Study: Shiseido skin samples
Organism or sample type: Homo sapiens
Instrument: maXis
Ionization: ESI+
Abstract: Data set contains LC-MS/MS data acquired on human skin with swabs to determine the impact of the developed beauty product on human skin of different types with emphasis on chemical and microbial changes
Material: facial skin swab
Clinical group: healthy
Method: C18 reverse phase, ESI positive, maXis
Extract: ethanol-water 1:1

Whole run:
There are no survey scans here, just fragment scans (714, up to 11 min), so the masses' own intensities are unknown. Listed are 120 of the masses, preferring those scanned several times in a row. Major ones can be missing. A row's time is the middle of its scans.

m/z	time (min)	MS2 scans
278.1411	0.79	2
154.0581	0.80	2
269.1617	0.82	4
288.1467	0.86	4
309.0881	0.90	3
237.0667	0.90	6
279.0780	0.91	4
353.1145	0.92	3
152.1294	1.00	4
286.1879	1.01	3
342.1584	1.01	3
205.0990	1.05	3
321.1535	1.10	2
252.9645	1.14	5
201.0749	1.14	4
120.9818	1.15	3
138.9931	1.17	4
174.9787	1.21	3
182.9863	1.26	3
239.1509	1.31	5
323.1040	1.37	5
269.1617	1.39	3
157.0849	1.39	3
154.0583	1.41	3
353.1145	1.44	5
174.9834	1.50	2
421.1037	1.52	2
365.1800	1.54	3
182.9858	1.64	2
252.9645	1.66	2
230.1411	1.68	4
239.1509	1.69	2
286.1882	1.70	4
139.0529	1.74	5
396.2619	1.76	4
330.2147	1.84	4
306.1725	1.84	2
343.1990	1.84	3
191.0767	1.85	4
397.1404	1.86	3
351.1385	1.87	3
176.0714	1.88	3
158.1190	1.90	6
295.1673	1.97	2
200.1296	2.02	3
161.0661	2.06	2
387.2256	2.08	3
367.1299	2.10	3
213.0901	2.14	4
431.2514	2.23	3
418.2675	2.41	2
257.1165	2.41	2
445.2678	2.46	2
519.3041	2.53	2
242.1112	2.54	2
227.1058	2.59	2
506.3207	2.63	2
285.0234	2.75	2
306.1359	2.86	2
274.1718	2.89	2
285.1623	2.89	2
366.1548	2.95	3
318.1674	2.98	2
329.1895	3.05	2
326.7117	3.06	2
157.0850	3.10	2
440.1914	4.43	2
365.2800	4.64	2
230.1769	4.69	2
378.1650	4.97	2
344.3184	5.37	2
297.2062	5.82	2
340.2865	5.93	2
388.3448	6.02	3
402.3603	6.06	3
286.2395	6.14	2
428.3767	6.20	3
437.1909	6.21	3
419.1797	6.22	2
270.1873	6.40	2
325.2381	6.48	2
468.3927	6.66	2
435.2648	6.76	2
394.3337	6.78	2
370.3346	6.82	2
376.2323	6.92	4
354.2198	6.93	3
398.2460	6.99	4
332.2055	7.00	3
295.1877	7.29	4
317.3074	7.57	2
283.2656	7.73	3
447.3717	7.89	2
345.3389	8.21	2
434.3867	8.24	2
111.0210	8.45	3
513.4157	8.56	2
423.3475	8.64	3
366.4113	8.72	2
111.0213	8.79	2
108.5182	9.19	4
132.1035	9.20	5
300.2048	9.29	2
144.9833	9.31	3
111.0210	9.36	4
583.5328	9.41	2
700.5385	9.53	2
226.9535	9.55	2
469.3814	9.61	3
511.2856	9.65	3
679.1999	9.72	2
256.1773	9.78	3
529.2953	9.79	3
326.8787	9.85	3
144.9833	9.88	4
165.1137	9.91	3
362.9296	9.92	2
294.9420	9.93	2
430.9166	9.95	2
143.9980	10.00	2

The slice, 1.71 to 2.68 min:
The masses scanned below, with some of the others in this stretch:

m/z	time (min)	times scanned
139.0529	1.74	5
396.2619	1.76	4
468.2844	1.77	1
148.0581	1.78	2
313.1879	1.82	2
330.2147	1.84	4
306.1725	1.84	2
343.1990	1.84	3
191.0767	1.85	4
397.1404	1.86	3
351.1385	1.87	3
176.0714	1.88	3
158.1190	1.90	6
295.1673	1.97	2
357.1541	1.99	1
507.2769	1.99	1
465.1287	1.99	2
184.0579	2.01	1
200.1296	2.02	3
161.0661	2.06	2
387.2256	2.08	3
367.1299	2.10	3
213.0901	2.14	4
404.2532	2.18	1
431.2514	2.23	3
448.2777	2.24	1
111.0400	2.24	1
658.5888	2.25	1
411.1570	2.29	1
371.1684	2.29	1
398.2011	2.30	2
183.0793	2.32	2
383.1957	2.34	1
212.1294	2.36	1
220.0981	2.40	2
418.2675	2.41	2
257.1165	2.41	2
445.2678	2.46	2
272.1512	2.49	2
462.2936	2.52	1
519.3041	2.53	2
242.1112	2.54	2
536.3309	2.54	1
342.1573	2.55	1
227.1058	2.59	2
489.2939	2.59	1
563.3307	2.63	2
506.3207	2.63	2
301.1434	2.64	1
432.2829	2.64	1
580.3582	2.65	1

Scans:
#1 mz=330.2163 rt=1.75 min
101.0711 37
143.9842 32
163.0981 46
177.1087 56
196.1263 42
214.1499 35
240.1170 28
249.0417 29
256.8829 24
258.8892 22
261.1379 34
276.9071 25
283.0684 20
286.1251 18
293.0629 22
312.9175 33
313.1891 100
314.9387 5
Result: Mass differences fit NH3 to 313.1891. By mass alone: 101.0711 C4H9N2O+.

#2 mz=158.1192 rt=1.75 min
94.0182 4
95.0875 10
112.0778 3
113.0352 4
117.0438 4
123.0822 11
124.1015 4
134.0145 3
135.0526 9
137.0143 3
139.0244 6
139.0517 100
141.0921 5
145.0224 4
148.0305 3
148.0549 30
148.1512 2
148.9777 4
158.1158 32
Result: Tentative composition C8H16NO2+. Much of the strong signal is not assigned to this ion.

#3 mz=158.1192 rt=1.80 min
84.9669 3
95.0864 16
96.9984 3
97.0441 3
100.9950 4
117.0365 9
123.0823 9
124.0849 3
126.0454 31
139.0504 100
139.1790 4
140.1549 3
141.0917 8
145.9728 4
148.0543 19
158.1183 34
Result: Tentative composition C8H16NO2+. Much of the strong signal is not assigned to this ion.

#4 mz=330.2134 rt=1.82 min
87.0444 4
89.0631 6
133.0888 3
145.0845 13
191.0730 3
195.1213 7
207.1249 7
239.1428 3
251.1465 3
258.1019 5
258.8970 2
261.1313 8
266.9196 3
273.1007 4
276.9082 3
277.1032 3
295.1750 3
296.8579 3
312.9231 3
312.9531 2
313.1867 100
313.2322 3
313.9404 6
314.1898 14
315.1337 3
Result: Tentative composition C13H32NO8+. This ion alone may not settle the call.
Annotated peaks: 313.1867: C13H29O8+ (NH3 lost); 195.1213: C8H19O5+; 145.0845: C7H13O3+

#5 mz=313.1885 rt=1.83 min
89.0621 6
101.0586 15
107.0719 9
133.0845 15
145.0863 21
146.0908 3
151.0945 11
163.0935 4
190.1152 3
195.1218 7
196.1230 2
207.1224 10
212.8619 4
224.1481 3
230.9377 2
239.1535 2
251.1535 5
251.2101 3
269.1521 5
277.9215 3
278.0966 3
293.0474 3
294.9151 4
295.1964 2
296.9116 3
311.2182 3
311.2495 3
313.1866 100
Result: Ion formula C13H29O8+; adduct and structure open. A better scan would help confirm this.

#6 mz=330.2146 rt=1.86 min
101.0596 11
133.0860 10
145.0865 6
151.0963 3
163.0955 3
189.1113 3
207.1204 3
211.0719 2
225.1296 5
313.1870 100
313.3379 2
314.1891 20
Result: Tentative composition C13H32NO8+. This ion alone may not settle the call.
Annotated peaks: 313.1870: C13H29O8+ (NH3 lost); 145.0865: C7H13O3+; 133.0860: C6H13O3+; 101.0596: C5H9O2+

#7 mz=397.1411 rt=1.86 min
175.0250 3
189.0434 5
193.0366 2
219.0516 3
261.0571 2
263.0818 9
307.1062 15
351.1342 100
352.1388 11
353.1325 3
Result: Candidate ion formulas, none certain: C21H21N2O6+ 0.71. Top candidate: [M+H]+ of C21H20N2O6. Assuming C21H21N2O6+: fragments: 351.1342 C20H19N2O4+, 307.1062 C18H15N2O3+, 263.0818 C16H11N2O2+. Mass differences fit CH2O2 to 351.1342.

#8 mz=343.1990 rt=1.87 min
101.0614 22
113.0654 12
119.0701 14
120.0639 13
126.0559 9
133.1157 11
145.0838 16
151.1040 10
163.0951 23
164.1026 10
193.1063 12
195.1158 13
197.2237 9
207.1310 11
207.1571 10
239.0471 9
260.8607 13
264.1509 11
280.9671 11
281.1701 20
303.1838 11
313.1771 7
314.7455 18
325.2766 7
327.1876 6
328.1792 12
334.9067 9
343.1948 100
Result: By mass alone: 120.0639 C4H10NO3+, 119.0701 C5H11O3+, 101.0614 C5H9O2+.

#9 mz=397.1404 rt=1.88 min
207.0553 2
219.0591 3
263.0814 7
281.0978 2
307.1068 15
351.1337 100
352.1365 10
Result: Candidate ion formulas, none certain: C18H25N2O6S+ 0.09. Mass differences fit CH2O2 to 351.1337.

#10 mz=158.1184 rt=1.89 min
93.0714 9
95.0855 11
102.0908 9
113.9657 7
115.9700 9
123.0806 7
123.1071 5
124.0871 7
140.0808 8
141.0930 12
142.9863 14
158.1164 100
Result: Likely formula C8H15NO2 ([M+H]+, ion C8H16NO2+).
Candidates for C8H15NO2 [M+H]+, with the chance of each: tranexamic acid, NCC1CCC(C(=O)O)CC1, p=0.20; not listed, p=0.80
Annotated peaks: 158.1164: C8H16NO2+ precursor; 141.0930: C8H13O2+ (NH3 lost); 123.0806: C8H11O+ (H2O + NH3 lost); 102.0908: C5H12NO+ (C3H4O lost); 95.0855: C7H11+ (CH5NO2 lost); 93.0714: C7H9+

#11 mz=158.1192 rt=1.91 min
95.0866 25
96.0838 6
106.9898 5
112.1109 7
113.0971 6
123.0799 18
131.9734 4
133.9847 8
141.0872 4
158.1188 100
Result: Tentative composition C8H16NO2+. A better scan would help confirm this.
Candidates for C8H15NO2 [M+H]+, with the chance of each: tranexamic acid, NCC1CCC(C(=O)O)CC1, p=0.19; not listed, p=0.81
Annotated peaks: 158.1188: C8H16NO2+ precursor; 123.0799: C8H11O+ (H2O + NH3 lost); 113.0971: C7H13O+ (CH3NO lost); 112.1109: C7H14N+ (CH2O2 lost); 95.0866: C7H11+ (CH5NO2 lost)

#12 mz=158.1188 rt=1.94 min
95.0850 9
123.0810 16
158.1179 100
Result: Ion formula C8H16NO2+; adduct and structure open. A better scan would help confirm this.
Annotated peaks: 158.1179: C8H16NO2+ precursor; 123.0810: C8H11O+ (H2O + NH3 lost); 95.0850: C7H11+ (CH5NO2 lost)

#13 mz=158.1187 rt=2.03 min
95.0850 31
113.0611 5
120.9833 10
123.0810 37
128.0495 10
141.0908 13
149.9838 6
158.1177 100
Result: Ion formula C8H16NO2+; adduct and structure open.
Annotated peaks: 158.1177: C8H16NO2+ precursor; 141.0908: C8H13O2+ (NH3 lost); 123.0810: C8H11O+ (H2O + NH3 lost); 113.0611: C6H9O2+ (C2H7N lost); 95.0850: C7H11+ (CH5NO2 lost)

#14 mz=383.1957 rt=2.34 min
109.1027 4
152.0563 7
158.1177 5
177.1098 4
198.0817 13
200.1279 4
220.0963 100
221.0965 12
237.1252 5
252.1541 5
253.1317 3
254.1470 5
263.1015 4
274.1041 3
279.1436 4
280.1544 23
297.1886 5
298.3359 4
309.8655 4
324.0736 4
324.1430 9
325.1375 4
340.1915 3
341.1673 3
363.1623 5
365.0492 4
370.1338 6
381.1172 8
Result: Tentative composition C22H27N2O4+.
Annotated peaks: 297.1886: C20H25O2+ (C2H2N2O2 lost); 280.1544: C15H22NO4+; 263.1015: C13H15N2O4+; 221.0965: C16H13O+; 220.0963: C12H14NO3+; 200.1279: C10H18NO3+; 158.1177: C8H16NO2+

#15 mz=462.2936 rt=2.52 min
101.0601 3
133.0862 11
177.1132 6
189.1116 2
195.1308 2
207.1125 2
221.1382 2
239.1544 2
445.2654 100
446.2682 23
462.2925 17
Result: Likely formula C19H40O11 ([M+NH4]+, ion C19H44NO11+). Likely class: Glycerolipids.
Candidates for C19H40O11 [M+NH4]+, with the chance of each: OCCOCCOCCOCCOCCOCC(O)COCCOCCOCCO (in silico), p=0.06; OCCOCCOCCOCCOCC(O)COCCOCCOCCOCCO (in silico), p=0.04; not listed, p=0.90
Annotated peaks: 462.2925: C19H44NO11+ precursor; 445.2654: C19H41O11+ (NH3 lost); 177.1132: C8H17O4+; 133.0862: C6H13O3+

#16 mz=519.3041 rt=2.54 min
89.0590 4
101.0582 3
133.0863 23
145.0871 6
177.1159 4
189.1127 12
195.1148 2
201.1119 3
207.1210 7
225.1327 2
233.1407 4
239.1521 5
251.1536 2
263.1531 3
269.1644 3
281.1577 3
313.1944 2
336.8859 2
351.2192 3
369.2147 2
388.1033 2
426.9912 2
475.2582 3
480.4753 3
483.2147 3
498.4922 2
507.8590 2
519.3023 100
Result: By mass alone: 89.0590 C4H9O2+. Possible markers: 89.0590 (polyethylene glycol unit).

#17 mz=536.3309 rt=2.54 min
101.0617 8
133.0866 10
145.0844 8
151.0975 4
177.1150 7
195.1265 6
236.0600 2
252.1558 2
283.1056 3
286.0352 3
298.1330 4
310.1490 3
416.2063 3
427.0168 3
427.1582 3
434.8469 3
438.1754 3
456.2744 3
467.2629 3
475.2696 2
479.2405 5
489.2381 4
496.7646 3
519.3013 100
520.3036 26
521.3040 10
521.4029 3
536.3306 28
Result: Candidate ion formulas, none certain: C28H46N3O7+ 0.13. Mass differences fit NH3 to 519.3013. By mass alone: 101.0617 C5H9O2+.

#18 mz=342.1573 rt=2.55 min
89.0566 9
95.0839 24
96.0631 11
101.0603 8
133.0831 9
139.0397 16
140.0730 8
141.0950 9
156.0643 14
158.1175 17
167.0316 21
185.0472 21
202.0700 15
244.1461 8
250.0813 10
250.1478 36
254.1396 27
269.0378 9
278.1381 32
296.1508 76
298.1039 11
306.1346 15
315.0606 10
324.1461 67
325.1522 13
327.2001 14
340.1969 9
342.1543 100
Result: Mass differences fit H2O to 324.1461, 2 H2O to 306.1346, CH2O2 to 296.1508.

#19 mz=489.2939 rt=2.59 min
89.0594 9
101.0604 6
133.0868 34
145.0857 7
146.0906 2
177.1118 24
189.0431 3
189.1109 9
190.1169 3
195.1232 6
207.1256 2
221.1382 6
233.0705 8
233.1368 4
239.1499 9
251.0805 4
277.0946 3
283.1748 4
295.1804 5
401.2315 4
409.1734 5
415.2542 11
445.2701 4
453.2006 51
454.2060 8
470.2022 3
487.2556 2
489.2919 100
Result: Likely formula C21H44O12 ([M+H]+, ion C21H45O12+). A better scan would help confirm this.
Annotated peaks: 489.2919: C21H45O12+ precursor; 445.2701: C19H41O11+ (C2H4O lost); 415.2542: C18H39O10+ (C3H6O2 lost); 283.1748: C12H27O7+; 239.1499: C10H23O6+; 233.1368: C11H21O5+; 221.1382: C10H21O5+; 195.1232: C8H19O5+; 189.1109: C9H17O4+; 177.1118: C8H17O4+; 145.0857: C7H13O3+; 133.0868: C6H13O3+; 101.0604: C5H9O2+; 89.0594: C4H9O2+

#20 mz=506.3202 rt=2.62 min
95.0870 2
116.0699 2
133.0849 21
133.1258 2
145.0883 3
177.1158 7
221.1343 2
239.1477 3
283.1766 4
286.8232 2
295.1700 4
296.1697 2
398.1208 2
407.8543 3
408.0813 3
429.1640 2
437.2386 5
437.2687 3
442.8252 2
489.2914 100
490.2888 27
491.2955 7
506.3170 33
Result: Appears at about the same time as scan 19, and the two masses fit one molecule, C21H44O12, as [M+H]+ there and [M+NH4]+ here. So this ion is probably C21H48NO12+.
Annotated peaks: 506.3170: C21H48NO12+ precursor; 490.2888: C20H44NO12+ (CH4 lost); 489.2914: C21H45O12+ (NH3 lost); 133.0849: C6H13O3+

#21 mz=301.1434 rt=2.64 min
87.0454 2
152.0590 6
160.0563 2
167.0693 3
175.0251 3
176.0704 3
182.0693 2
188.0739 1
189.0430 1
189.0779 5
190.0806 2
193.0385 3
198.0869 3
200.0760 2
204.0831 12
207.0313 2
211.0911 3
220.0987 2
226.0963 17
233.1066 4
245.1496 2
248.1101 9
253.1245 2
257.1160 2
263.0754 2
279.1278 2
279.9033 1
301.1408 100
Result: Tentative composition C16H22NaO4+. This ion alone may not settle the call.

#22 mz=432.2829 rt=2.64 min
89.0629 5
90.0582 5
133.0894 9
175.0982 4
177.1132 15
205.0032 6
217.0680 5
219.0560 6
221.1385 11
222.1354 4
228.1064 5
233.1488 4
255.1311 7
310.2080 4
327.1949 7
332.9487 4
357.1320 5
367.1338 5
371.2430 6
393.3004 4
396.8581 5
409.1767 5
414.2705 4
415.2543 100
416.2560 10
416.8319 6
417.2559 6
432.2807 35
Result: Tentative composition C18H42NO10+. This ion alone may not settle the call.
Annotated peaks: 432.2807: C18H42NO10+ precursor; 415.2543: C18H39O10+ (NH3 lost); 228.1064: C7H18NO7+; 221.1385: C10H21O5+; 177.1132: C8H17O4+; 175.0982: C8H15O4+

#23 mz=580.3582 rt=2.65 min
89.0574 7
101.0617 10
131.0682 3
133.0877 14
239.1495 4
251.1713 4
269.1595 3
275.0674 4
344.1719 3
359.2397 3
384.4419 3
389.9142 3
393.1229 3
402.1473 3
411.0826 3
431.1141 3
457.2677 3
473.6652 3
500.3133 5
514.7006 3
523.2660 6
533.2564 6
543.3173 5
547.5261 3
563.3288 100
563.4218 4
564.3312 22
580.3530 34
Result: Candidate ion formulas, none certain: C30H50N3O8+ 0.18; C28H51N3NaO8+ 0.09. Mass differences fit NH3 to 563.3288. By mass alone: 101.0617 C5H9O2+.

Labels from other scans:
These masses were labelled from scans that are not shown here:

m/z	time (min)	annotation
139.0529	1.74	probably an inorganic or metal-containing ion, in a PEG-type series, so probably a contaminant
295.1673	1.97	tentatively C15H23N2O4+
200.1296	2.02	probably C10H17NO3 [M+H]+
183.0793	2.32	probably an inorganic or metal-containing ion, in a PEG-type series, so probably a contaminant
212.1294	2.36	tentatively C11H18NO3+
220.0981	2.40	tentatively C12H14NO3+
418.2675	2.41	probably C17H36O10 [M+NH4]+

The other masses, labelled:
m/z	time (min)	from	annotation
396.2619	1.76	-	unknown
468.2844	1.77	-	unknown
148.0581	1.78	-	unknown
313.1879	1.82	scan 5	probably C13H29O8+
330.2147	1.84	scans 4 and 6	tentatively C13H32NO8+
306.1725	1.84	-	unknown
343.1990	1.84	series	likely an ethoxylated polymer, in a series with steps of C2H4O
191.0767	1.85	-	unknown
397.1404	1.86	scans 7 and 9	unknown
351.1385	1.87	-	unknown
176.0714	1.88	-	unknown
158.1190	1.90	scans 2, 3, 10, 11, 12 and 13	probably C8H15NO2 [M+H]+
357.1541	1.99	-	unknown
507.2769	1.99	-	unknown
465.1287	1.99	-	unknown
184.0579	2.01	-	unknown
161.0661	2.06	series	likely an ethoxylated polymer, in a series with steps of C2H4O
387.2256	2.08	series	likely an ethoxylated polymer, in a series with steps of C2H4O
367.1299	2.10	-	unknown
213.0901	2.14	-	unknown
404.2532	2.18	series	likely an ethoxylated polymer, in a series with steps of C2H4O
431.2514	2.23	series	likely an ethoxylated polymer, in a series with steps of C2H4O
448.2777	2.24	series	likely an ethoxylated polymer, in a series with steps of C2H4O
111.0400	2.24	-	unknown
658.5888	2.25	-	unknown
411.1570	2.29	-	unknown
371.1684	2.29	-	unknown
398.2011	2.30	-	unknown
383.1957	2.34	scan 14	tentatively C22H27N2O4+
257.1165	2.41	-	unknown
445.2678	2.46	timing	probably [M+H]+ of the molecule that gives 462.2936 (C19H40O11)
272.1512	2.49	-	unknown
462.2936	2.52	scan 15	probably C19H40O11 [M+NH4]+
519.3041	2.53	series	likely an ethoxylated polymer, in a series with steps of C2H4O
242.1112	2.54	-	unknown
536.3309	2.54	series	likely an ethoxylated polymer, in a series with steps of C2H4O
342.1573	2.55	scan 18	unknown
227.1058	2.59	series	likely an ethoxylated polymer, in a series with steps of C2H4O
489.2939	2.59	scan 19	probably C21H44O12 [M+H]+
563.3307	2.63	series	likely an ethoxylated polymer, in a series with steps of C2H4O
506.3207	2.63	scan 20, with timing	probably [M+NH4]+ of the molecule that gives 489.2939 (C21H44O12)
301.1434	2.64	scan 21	tentatively C16H22NaO4+
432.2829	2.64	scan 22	tentatively C18H42NO10+
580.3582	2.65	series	likely an ethoxylated polymer, in a series with steps of C2H4O

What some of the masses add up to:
- At 2.52 min, 2 masses probably come from one molecule, C19H40O11: 462.2936 [M+NH4]+ and 445.2678 [M+H]+.
- At 2.59 min, 2 masses probably come from one molecule, C21H44O12: 489.2939 [M+H]+ and 506.3207 [M+NH4]+.